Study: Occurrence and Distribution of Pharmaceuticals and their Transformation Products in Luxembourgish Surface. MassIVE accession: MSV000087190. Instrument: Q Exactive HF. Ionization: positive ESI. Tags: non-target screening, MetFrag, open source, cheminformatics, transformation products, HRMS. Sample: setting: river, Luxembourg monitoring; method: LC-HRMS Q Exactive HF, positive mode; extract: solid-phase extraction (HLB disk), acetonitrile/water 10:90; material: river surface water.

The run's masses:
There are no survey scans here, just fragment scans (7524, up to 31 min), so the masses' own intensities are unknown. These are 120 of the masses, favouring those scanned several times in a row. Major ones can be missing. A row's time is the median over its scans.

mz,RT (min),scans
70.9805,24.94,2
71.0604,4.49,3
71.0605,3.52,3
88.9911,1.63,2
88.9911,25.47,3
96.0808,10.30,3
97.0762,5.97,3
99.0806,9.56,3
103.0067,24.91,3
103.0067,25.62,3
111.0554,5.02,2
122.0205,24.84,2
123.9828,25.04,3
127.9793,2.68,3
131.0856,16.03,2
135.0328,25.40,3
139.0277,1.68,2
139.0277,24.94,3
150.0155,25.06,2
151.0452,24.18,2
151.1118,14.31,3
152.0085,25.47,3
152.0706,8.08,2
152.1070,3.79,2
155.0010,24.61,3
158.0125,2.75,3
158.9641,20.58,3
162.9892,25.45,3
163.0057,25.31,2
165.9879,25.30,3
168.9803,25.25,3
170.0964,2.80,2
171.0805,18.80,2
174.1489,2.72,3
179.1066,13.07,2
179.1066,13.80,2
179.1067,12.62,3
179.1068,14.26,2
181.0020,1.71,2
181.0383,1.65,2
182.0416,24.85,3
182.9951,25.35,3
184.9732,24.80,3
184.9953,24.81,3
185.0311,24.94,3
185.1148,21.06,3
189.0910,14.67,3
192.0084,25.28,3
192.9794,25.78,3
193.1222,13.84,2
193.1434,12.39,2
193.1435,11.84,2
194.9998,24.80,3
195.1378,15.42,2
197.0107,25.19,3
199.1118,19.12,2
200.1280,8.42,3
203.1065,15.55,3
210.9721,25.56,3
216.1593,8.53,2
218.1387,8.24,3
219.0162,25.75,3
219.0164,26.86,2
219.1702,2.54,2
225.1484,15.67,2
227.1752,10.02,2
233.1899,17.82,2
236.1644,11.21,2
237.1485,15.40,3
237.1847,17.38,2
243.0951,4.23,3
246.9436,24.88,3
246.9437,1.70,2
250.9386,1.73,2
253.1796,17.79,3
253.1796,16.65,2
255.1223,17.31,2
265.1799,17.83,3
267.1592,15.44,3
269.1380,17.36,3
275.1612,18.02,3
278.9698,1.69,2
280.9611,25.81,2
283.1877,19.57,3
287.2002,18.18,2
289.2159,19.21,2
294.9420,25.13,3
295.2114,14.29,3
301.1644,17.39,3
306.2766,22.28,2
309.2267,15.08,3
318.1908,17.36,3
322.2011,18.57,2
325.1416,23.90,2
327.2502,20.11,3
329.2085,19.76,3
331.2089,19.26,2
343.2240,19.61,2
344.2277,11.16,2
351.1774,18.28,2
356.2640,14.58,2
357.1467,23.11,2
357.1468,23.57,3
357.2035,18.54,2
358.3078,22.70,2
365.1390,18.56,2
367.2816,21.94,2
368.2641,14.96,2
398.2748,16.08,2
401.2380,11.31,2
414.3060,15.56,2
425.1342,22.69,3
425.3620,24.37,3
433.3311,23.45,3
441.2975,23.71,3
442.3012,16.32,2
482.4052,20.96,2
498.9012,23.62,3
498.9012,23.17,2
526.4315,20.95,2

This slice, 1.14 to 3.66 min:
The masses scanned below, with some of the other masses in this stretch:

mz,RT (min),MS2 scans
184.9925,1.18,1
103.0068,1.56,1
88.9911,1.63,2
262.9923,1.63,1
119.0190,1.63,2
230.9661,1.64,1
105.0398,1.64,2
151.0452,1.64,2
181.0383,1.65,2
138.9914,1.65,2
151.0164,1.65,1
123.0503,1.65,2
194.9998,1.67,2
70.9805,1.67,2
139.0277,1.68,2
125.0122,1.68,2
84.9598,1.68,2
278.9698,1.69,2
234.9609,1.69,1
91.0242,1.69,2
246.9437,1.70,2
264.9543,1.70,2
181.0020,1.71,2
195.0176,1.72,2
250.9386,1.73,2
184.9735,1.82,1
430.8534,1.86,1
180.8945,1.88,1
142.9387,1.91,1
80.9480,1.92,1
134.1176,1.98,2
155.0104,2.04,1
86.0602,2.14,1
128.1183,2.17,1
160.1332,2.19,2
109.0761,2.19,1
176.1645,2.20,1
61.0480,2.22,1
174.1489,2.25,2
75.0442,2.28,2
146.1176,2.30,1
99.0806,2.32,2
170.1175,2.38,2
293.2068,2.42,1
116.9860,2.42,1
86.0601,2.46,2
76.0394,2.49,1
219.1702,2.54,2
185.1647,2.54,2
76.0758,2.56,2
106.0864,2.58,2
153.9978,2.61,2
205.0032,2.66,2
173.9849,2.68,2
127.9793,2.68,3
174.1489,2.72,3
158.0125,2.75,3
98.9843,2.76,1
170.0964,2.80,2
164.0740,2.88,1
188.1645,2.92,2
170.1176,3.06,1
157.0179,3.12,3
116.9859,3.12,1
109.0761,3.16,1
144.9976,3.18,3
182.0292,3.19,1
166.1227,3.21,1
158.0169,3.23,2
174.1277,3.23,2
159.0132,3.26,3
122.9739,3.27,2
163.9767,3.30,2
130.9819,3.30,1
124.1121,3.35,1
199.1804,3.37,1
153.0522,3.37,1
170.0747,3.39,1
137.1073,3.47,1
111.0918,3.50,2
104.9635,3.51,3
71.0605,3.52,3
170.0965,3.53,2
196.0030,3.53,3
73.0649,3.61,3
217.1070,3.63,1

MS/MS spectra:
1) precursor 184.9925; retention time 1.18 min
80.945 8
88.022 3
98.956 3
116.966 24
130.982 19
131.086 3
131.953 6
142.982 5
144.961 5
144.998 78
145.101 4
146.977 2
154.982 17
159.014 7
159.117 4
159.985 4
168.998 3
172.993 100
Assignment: The ion is best explained as C6H8Cl2FO+.

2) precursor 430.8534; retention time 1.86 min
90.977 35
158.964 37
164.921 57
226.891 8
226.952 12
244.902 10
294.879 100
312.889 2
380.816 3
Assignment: Likely inorganic or metal-containing ion. Confidence 0.80.

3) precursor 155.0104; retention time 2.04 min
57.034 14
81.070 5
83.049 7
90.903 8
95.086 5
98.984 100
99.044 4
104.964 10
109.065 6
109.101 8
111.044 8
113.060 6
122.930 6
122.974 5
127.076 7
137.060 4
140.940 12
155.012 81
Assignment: The ion is C3H8O5P+. Confidence 0.97.

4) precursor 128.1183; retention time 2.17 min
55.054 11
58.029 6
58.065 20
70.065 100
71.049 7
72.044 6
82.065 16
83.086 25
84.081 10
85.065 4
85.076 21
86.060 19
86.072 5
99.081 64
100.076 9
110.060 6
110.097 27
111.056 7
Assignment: The ion is C6H14N3+. Confidence 0.99.

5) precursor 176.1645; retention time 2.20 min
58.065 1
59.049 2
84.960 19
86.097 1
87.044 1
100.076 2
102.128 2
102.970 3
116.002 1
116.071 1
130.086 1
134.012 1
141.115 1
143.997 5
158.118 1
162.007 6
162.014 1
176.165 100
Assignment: Tentative composition C9H22NO2+. This ion alone may not settle the call.

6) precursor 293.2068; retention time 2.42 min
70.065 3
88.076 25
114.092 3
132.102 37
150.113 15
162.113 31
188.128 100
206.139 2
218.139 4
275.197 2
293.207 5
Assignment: Ion C13H29N2O5+; neutral C13H28N2O5, RDBE 1; structure open.

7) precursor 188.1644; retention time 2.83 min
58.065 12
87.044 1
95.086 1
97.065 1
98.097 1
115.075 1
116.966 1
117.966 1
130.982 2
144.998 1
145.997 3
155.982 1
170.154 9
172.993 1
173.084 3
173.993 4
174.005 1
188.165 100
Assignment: Peaks explained: 170.154 C10H20NO+, 58.065 C3H8N+. The ion is C10H22NO2+. Confidence 0.98.

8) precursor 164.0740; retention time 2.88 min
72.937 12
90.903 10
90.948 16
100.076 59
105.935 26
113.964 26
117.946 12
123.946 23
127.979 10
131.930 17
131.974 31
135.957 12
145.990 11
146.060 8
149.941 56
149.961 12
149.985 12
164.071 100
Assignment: Tentative composition C6H14NO2S+.

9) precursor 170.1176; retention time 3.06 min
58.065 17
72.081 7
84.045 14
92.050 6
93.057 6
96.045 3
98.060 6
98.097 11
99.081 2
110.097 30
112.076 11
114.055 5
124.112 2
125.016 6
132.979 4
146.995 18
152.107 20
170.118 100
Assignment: Assigned product ions: 152.107 C9H14NO+, 110.097 C7H12N+. The ion is C9H16NO2+. Confidence 0.98.

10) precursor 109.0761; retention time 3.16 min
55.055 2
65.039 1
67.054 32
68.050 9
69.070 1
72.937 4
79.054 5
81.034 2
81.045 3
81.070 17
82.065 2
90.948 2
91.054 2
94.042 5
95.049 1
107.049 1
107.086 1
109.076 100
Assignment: Peaks explained: 81.045 C4H5N2+, 68.050 C4H6N+, 67.054 C5H7+. The ion is C6H9N2+. Confidence 1.00.

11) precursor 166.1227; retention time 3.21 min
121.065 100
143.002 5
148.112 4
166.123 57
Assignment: The ion is C10H16NO+. Confidence 1.00.

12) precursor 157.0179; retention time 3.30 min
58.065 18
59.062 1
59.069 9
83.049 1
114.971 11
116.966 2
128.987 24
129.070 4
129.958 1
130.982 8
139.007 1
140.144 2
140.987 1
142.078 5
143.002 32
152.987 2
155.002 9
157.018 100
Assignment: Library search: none. No confident formula. Losses from the precursor: C2H4 to 128.987, C3H6 to 114.971.

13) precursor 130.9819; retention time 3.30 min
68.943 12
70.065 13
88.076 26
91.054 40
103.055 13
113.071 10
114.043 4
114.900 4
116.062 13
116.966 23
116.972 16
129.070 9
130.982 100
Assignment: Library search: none. No confident formula.

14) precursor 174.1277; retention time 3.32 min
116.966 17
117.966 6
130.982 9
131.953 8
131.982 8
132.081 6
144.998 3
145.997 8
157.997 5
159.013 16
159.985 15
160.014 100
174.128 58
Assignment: Tentative composition C12H16N+. This ion alone may not settle the call. Some main peaks are unassigned, so the spectrum may be mixed.

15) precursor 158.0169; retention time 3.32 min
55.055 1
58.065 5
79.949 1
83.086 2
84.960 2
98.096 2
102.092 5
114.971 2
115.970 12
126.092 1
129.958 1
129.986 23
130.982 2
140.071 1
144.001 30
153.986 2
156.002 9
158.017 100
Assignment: Likely metal adduct ion. Confidence 0.65.

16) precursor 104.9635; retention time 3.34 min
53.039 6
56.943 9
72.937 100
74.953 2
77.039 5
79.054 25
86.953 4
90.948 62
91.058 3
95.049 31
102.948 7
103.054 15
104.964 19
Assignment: Probably not a sample metabolite as such: iron adduct ion, FeCH5O2+. Confidence 0.97.

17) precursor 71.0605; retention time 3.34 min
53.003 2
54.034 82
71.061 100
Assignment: Tentatively Aminopropionitrile, N#CCCN or a related isomer (C3H6N2, [M+H]+). Confidence 0.51. Class: Organonitrogen compounds.
Ranked candidates for C3H6N2 [M+H]+:
  Aminopropionitrile, N#CCCN 0.47
  something else 0.53

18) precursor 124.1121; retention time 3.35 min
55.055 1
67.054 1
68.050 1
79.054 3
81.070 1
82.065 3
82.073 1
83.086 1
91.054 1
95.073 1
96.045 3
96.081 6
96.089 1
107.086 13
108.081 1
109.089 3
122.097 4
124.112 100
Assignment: The ion is C8H14N+. Confidence 1.00.

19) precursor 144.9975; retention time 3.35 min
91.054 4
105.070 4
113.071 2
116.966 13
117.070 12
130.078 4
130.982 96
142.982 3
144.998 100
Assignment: Likely inorganic or metal-containing ion. Confidence 0.80.

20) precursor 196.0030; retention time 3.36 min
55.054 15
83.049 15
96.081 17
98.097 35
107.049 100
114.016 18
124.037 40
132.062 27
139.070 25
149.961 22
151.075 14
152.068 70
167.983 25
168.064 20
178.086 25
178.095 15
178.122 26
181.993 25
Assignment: Probably not a sample metabolite as such: iron adduct ion, FeC4H12O5+. A better scan would help confirm this. Confidence 0.95.

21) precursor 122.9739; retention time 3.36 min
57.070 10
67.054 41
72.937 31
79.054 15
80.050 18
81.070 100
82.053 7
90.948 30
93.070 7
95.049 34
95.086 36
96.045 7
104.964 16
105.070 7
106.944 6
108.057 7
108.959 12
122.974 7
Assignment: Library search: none. No confident formula. Losses from the precursor: H2O to 104.964, CH4O to 90.948.

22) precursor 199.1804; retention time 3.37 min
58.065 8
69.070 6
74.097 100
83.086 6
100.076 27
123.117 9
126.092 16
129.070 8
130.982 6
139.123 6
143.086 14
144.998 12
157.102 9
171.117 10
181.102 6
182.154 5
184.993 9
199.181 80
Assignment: Likely formula C11H22N2O ([M+H]+, ion C11H23N2O+). Confidence 0.94.
Ranked candidates for C11H22N2O [M+H]+:
  3-cyclohexyl-1,1-diethylurea, CCN(CC)C(=O)NC1CCCCC1 0.27
  something else 0.73

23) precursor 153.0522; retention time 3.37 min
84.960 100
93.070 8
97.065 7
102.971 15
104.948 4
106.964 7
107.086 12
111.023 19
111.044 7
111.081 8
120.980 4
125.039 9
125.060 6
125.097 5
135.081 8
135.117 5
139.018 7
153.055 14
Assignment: Tentative composition C6H10NaO3+. This ion alone may not settle the call. Some main peaks are unassigned, so the spectrum may be mixed.

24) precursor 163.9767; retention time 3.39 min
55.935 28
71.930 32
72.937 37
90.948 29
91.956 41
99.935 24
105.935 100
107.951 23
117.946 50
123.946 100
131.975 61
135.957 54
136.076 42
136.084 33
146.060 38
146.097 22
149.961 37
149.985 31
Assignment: Likely inorganic or metal-containing ion. Confidence 0.80.

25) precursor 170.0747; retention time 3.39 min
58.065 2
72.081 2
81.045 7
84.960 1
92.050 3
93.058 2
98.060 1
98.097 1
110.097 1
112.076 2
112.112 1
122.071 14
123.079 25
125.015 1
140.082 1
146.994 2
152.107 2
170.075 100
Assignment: Likely formula C7H11N3S ([M+H]+, ion C7H12N3S+). Confidence 0.73.
Ranked candidates for C7H11N3S [M+H]+:
  2-methyl-5-(methylsulfanylmethyl)pyrimidin-4-amine, CSCc1cnc(C)nc1N 0.47
  something else 0.53

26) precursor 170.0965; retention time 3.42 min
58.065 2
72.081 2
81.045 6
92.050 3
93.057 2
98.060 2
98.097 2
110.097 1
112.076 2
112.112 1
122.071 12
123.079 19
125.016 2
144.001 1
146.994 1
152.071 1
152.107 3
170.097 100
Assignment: Tentative composition C12H12N+.

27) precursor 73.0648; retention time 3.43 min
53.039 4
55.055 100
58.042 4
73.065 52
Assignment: Likely formula C4H8O ([M+H]+, ion C4H9O+). Confidence 0.95.
Ranked candidates for C4H8O [M+H]+:
  Butanone, CCC(C)=O 0.47
  2-methylpropanal, CC(C)C=O 0.11
  something else 0.42

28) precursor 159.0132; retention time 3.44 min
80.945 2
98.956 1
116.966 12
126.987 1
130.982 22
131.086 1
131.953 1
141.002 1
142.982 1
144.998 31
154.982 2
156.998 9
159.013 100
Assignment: Likely inorganic or metal-containing ion. A better scan would help confirm this. Confidence 0.78.

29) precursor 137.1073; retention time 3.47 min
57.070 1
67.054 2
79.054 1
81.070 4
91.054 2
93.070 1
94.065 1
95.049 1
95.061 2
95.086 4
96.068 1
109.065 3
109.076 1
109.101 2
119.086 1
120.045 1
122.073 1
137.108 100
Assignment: The ion is C8H13N2+. Confidence 0.99.

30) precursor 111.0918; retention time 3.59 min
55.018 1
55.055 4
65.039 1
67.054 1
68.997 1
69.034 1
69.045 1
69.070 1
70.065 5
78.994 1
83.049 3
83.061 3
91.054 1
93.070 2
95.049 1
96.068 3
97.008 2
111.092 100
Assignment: The ion is C6H11N2+. Confidence 1.00.

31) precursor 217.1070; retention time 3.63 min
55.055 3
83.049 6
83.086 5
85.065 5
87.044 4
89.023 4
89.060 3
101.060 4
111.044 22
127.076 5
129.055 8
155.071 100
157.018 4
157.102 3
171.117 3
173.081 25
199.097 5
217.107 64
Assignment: Assigned product ions: 173.081 C8H13O4+, 155.071 C8H11O3+, 111.044 C6H7O2+. The ion is C10H17O5+. Confidence 0.99.

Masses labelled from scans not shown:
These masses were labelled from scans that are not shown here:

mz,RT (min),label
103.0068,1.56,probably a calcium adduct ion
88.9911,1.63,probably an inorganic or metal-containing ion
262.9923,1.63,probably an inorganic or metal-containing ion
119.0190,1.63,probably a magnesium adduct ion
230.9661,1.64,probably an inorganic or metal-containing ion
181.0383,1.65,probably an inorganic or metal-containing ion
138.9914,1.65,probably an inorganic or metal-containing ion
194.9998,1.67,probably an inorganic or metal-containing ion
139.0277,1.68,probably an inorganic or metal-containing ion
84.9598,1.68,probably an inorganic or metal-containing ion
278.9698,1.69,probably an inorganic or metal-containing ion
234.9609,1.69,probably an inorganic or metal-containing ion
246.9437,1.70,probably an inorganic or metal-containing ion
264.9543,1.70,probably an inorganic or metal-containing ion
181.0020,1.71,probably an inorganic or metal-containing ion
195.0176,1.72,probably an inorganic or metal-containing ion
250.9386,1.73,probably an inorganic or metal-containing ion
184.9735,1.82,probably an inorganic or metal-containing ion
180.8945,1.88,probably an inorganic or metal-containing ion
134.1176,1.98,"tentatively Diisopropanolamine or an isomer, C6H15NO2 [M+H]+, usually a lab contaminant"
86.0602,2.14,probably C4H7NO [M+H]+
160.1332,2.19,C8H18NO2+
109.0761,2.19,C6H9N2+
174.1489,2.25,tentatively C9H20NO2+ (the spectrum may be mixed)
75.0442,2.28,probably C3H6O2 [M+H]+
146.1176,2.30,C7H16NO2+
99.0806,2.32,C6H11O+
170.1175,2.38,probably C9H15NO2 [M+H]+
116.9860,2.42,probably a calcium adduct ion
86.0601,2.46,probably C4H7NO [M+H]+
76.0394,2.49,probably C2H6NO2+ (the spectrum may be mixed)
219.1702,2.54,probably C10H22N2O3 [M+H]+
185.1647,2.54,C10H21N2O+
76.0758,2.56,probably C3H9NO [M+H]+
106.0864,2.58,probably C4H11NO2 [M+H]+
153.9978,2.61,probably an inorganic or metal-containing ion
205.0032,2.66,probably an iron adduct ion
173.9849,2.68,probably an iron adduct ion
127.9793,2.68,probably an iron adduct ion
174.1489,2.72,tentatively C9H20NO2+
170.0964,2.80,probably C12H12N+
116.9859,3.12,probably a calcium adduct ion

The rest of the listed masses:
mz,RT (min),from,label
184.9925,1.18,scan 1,C6H8Cl2FO+
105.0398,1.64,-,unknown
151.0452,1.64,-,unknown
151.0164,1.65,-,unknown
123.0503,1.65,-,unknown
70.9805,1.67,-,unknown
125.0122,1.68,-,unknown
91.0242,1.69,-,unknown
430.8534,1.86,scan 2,probably an inorganic or metal-containing ion
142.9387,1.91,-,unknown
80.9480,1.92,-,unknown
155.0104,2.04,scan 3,C3H8O5P+
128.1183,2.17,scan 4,C6H14N3+
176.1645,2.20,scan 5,tentatively C9H22NO2+
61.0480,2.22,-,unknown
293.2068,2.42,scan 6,C13H29N2O5+
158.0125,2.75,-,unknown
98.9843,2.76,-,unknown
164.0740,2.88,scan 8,tentatively C6H14NO2S+
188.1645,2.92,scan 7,C10H22NO2+
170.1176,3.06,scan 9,C9H16NO2+
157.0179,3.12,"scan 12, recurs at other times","unknown (perhaps background, or a peak's tail)"
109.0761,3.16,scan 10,C6H9N2+
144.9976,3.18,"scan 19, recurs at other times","probably an inorganic or metal-containing ion (perhaps background, or a peak's tail)"
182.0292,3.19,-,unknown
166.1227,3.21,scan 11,C10H16NO+
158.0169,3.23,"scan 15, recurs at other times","probably a metal adduct ion (perhaps background, or a peak's tail)"
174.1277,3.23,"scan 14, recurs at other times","tentatively C12H16N+ (the spectrum may be mixed) (perhaps background, or a peak's tail)"
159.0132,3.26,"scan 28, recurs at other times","probably an inorganic or metal-containing ion (perhaps background, or a peak's tail)"
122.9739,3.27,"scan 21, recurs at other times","unknown (perhaps background, or a peak's tail)"
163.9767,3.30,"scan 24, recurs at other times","probably an inorganic or metal-containing ion (perhaps background, or a peak's tail)"
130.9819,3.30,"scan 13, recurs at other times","unknown (perhaps background, or a peak's tail)"
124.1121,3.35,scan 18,C8H14N+
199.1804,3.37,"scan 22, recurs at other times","probably C11H22N2O [M+H]+ (perhaps background, or a peak's tail)"
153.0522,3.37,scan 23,tentatively C6H10NaO3+ (the spectrum may be mixed)
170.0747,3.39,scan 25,probably C7H11N3S [M+H]+
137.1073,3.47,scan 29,C8H13N2+
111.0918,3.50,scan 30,C6H11N2+
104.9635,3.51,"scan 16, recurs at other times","probably an iron adduct ion (perhaps background, or a peak's tail)"
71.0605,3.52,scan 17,"tentatively Aminopropionitrile or an isomer, C3H6N2 [M+H]+"
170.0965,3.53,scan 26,tentatively C12H12N+
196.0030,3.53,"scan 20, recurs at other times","probably an iron adduct ion (perhaps background, or a peak's tail)"
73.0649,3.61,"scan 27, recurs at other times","probably C4H8O [M+H]+ (perhaps background, or a peak's tail)"
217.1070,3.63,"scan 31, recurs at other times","C10H17O5+ (perhaps background, or a peak's tail)"